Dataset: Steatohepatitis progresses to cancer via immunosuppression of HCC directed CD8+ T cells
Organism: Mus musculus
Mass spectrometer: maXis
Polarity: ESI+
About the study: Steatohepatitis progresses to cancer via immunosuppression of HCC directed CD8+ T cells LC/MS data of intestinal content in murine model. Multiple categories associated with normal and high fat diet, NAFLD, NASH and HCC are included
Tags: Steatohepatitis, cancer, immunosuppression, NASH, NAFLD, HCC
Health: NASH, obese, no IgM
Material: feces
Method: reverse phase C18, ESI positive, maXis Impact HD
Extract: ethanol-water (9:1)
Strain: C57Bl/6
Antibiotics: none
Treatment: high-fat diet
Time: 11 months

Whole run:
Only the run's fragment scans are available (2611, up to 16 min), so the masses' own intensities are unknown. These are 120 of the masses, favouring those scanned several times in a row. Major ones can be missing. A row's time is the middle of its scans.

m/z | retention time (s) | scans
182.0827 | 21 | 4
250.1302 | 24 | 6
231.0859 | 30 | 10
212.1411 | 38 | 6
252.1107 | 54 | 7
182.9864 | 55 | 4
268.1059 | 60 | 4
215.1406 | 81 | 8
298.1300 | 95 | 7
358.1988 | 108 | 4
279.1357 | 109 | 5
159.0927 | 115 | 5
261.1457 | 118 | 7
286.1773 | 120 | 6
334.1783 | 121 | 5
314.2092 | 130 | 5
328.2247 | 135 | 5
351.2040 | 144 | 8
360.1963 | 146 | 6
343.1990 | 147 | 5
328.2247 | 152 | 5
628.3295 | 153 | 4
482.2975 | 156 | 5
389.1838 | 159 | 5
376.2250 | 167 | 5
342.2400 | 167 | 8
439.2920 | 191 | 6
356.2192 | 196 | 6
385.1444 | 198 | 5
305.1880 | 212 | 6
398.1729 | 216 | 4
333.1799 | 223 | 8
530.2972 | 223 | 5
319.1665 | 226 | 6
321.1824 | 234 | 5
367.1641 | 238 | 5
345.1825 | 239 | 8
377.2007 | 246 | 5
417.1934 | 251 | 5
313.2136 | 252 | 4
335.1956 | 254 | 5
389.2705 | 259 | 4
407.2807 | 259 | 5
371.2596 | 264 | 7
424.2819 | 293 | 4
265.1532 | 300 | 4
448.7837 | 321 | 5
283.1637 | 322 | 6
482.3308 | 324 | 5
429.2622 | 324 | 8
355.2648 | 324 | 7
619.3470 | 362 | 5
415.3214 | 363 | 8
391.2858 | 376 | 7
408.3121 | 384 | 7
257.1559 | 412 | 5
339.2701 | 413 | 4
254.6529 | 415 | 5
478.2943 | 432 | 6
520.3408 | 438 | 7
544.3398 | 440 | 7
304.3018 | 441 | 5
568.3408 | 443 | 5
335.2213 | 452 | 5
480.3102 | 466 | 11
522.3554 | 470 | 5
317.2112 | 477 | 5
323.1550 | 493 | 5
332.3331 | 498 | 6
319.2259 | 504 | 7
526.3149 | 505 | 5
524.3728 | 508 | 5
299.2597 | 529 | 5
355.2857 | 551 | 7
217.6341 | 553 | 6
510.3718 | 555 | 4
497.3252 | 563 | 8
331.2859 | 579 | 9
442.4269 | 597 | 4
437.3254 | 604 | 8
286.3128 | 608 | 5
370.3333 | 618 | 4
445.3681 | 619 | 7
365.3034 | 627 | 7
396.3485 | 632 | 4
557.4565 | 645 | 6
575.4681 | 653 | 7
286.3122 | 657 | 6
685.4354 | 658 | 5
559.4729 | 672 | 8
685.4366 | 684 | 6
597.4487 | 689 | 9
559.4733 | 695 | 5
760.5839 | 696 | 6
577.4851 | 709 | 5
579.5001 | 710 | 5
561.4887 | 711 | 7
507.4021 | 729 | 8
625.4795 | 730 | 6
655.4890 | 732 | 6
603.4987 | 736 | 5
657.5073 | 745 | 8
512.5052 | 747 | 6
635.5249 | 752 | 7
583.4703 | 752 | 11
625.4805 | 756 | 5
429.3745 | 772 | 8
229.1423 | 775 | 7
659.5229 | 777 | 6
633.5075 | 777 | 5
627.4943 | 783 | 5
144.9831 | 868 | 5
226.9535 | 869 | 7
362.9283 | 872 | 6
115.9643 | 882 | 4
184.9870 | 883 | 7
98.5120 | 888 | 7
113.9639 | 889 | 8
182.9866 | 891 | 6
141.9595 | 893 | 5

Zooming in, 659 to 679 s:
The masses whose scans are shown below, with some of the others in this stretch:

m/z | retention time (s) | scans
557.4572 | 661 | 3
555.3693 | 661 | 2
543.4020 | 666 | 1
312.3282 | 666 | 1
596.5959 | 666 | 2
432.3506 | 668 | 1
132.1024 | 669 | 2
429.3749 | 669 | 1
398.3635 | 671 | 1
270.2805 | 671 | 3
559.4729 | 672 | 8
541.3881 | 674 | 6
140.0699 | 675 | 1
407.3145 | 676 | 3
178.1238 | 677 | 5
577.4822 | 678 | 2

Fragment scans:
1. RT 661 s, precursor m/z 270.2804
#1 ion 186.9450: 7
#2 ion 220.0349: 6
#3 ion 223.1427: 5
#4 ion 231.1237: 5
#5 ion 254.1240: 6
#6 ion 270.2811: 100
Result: Ion formula probably C17H36NO+. This scan alone may not settle the call.

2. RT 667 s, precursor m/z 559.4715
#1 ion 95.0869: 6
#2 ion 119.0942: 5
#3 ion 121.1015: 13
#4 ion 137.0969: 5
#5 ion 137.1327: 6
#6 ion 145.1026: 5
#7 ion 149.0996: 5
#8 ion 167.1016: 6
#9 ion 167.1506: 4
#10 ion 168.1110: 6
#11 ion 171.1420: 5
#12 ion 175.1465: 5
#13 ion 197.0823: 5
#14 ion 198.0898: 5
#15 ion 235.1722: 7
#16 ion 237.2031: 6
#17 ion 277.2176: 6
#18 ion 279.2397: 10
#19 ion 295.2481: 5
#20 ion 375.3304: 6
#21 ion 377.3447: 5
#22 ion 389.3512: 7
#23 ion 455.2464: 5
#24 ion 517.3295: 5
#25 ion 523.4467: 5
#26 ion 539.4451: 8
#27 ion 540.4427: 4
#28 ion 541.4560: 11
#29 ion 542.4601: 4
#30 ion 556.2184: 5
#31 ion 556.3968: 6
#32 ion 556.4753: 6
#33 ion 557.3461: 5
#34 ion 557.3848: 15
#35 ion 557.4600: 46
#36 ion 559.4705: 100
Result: Ion formula probably C36H63O4+. This scan alone may not settle the call.

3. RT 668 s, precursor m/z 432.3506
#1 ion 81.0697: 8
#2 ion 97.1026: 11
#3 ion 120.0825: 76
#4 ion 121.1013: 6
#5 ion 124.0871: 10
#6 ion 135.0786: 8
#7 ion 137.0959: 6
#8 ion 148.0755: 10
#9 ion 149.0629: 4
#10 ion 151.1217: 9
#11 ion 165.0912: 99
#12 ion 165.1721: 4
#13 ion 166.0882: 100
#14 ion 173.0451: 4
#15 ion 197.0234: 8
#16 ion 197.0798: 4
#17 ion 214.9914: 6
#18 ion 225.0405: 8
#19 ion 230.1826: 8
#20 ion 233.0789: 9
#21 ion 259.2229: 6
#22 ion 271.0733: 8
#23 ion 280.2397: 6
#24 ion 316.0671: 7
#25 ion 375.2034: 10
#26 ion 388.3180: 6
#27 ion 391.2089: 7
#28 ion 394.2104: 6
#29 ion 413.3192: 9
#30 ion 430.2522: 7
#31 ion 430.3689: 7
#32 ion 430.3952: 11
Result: [M+H]+ of C27H45NO3: N-Stearoyl phenylalanine, CCCCCCCCCCCCCCCCCC(=O)NC(Cc1ccccc1)C(=O)O, or an isomer much like it. Confidence 0.91. Likely class: Carboxylic acids and derivatives.
Peak assignments:
- 81.0697 = C6H9+
- 97.1026 = C7H13+
- 120.0825 = C8H10N+
- 121.1013 = C9H13+
- 137.0959 = C9H13O+
- 148.0755 = C9H10NO+
- 165.0912 = C10H13O2+
- 166.0882 = C9H12NO2+

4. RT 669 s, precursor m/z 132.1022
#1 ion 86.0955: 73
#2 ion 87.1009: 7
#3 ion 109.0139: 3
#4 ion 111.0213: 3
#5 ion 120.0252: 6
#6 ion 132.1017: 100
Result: C6H14NO2+; most likely C6H13NO2 as [M+H]+. No structure assigned. Confidence 0.92. Likely class: Carboxylic acids and derivatives. This scan alone may not settle the call.
Candidates for C6H13NO2 [M+H]+, with the chance of each:
- 2-(propylamino)propanoic acid, CCCNC(C)C(=O)O: 9%
- Leucine, CC(C)CC(N)C(=O)O: 8%
- none of these: 83%
Peak assignments:
- 86.0955 = C5H12N+ (CH2O2 lost)
- 132.1017 = C6H14NO2+ precursor

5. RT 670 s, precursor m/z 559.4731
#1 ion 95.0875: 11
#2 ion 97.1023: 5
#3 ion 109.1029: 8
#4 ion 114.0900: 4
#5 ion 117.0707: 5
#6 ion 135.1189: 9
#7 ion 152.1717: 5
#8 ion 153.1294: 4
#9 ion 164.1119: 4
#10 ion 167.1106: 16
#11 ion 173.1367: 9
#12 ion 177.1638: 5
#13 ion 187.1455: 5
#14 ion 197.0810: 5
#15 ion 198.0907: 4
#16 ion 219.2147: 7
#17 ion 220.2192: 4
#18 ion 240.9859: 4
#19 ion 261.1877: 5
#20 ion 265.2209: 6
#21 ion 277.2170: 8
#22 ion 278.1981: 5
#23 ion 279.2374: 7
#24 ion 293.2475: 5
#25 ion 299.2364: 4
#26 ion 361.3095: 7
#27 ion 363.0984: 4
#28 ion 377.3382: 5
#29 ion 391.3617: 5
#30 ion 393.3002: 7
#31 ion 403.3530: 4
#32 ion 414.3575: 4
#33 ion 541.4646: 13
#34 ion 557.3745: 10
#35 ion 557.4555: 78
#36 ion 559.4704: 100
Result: Ion formula probably C36H63O4+.

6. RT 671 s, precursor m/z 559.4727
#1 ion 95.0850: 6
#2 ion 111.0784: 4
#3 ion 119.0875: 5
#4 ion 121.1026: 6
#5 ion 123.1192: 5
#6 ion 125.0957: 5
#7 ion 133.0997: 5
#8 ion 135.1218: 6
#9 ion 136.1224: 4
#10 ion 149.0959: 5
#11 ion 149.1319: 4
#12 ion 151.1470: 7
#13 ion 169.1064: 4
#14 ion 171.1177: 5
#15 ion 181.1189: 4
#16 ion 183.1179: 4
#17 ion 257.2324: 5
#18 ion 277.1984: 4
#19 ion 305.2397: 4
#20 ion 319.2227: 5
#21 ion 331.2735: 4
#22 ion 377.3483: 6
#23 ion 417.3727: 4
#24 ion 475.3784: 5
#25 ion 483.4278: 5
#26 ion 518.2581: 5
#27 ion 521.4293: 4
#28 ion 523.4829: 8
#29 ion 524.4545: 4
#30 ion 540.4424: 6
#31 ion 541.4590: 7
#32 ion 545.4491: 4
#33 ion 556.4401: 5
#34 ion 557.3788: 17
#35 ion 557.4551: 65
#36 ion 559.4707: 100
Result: Ion formula probably C36H63O4+. This scan alone may not settle the call.

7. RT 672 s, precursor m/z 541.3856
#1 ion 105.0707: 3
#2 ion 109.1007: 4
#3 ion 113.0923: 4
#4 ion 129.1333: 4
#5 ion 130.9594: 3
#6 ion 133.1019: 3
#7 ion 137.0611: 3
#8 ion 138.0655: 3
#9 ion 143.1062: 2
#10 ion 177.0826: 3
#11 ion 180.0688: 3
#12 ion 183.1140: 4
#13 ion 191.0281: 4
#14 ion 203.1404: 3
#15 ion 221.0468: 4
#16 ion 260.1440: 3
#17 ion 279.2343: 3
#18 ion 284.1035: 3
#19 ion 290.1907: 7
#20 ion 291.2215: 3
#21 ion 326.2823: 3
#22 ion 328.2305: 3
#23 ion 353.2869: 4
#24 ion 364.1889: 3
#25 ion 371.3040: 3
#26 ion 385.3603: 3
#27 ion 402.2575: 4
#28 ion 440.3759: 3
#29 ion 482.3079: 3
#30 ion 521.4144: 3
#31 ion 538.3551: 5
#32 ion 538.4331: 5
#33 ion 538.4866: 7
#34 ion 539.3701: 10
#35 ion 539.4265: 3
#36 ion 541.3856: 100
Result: Ion formula probably C34H53O5+. This scan alone may not settle the call.

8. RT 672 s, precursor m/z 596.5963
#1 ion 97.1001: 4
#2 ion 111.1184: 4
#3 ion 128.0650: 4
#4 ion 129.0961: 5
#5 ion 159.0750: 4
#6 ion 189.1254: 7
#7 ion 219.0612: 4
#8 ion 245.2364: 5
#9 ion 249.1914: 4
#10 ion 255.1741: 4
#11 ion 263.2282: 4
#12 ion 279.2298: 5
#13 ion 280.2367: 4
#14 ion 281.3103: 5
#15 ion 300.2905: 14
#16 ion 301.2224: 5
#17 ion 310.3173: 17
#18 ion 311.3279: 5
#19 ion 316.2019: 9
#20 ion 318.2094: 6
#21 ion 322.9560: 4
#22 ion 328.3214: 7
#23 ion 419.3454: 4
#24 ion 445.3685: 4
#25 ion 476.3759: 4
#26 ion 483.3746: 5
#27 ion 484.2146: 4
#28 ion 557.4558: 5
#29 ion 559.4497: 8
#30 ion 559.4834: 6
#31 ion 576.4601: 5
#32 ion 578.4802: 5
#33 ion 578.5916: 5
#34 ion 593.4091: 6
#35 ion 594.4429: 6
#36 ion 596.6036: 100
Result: By mass alone: 111.1184 C8H15+, 97.1001 C7H13+.

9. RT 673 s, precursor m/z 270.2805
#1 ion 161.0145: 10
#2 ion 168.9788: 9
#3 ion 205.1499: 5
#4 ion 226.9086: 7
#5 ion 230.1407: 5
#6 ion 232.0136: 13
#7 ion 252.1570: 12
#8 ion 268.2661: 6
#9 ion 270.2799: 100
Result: Ion formula probably C17H36NO+. This scan alone may not settle the call.

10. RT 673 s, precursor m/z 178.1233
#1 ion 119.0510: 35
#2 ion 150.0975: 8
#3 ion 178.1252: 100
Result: Ion formula C11H16NO+; adduct and structure open. This scan alone may not settle the call. Confidence 0.96.
Peak assignments:
- 119.0510 = C8H7O+ (C3H9N lost)
- 178.1252 = C11H16NO+ precursor

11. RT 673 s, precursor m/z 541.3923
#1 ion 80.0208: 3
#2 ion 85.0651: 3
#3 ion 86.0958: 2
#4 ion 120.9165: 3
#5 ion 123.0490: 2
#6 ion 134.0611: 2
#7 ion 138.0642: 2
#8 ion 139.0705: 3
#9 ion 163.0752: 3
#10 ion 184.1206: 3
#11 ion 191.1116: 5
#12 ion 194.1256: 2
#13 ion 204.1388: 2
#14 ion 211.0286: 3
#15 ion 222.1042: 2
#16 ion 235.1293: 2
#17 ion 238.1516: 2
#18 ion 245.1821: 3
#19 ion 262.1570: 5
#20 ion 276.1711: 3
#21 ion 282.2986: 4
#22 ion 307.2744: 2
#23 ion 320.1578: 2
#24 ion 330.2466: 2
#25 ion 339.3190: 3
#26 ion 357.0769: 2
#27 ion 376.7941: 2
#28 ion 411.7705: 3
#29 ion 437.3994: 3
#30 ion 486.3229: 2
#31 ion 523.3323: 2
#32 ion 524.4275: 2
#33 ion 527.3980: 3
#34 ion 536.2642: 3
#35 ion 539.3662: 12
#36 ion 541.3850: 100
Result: By mass alone: 86.0958 C5H12N+.

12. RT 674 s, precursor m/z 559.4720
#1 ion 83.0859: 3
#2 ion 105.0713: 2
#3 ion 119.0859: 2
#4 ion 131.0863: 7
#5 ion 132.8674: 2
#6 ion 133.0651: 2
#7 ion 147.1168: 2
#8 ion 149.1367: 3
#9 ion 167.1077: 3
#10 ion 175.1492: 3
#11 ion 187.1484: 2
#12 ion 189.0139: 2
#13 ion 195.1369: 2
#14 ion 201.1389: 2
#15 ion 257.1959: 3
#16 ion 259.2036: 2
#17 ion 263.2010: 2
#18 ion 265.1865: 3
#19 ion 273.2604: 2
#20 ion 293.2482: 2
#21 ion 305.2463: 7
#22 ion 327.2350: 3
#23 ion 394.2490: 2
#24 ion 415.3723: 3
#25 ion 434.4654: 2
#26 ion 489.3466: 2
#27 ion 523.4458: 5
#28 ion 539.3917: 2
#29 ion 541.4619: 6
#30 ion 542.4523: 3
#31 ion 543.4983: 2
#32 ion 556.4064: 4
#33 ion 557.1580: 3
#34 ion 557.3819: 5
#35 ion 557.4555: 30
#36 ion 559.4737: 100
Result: Ion formula probably C36H63O4+. This scan alone may not settle the call.

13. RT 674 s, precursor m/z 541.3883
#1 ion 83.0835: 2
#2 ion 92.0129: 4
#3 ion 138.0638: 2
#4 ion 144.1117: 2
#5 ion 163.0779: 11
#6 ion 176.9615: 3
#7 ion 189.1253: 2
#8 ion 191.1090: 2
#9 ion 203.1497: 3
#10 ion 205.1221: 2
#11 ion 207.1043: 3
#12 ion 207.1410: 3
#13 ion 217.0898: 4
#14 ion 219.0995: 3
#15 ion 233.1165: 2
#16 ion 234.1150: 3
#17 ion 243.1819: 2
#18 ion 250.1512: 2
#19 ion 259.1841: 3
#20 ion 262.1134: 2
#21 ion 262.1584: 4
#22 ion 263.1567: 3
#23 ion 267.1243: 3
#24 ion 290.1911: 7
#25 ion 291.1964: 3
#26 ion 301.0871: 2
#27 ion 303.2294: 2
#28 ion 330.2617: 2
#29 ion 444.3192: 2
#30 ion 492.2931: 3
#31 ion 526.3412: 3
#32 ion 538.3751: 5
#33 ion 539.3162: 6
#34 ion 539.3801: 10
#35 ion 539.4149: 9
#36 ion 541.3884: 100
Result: Ion formula probably C34H53O5+. This scan alone may not settle the call.

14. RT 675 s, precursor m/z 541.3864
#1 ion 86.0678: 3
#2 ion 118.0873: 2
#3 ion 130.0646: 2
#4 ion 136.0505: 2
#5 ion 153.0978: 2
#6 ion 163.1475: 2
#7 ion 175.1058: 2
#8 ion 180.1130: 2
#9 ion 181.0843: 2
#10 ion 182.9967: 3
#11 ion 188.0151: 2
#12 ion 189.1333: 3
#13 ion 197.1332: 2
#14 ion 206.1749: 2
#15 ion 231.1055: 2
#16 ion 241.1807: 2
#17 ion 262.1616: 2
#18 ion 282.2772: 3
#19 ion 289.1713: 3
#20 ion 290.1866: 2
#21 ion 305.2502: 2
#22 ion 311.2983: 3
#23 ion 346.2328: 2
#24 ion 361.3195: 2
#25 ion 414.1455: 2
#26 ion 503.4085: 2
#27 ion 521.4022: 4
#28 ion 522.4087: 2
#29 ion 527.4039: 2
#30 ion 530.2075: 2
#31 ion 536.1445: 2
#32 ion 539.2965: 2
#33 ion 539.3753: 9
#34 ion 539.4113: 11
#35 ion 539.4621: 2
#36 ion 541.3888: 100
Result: Ion formula probably C34H53O5+. This scan alone may not settle the call.

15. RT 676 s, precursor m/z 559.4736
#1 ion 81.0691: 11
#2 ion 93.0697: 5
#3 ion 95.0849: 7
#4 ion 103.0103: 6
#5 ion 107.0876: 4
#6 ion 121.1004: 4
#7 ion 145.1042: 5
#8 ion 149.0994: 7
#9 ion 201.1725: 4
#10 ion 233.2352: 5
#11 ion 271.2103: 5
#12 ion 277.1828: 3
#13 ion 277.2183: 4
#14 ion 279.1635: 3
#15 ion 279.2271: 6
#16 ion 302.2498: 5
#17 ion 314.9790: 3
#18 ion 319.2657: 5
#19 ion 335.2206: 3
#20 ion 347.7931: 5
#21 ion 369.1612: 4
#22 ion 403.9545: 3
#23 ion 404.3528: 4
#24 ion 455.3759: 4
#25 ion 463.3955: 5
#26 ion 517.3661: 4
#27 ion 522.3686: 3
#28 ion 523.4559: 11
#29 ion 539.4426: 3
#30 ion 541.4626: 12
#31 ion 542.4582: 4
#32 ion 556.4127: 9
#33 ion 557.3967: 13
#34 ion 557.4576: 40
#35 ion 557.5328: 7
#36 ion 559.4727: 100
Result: Ion formula probably C36H63O4+.

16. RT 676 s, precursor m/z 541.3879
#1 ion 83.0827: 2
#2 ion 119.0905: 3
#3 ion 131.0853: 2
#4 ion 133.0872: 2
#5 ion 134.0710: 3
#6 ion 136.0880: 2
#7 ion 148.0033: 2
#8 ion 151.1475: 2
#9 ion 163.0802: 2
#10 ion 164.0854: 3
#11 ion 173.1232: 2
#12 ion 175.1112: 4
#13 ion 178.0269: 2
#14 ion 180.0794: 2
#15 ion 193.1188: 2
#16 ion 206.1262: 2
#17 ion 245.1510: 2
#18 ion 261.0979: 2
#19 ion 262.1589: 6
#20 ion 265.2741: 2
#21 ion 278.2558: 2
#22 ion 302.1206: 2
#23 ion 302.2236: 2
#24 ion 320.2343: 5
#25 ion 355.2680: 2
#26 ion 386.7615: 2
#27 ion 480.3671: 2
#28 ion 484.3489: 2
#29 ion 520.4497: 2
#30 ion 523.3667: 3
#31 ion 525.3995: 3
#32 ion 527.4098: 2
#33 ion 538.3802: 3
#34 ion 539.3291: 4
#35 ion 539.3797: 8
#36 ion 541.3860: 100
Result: Ion formula probably C34H53O5+. This scan alone may not settle the call.

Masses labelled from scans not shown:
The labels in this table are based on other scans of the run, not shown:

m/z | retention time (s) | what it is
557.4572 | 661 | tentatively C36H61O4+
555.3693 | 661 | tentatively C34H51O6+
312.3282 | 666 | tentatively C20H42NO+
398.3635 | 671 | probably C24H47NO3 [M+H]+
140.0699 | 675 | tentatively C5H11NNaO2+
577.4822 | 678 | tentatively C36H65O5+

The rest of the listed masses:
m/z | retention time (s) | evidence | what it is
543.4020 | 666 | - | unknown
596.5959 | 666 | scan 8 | unknown
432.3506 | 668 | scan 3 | N-Stearoyl phenylalanine or an isomer, C27H45NO3 [M+H]+
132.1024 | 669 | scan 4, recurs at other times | probably C6H13NO2 [M+H]+ (perhaps background, or a peak's tail)
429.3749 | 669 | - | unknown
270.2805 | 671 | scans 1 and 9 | tentatively C17H36NO+
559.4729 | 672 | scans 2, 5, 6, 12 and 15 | tentatively C36H63O4+
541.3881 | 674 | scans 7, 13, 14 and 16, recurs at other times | tentatively C34H53O5+ (perhaps background, or a peak's tail)
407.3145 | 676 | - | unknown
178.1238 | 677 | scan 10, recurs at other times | probably C11H16NO+ (perhaps background, or a peak's tail)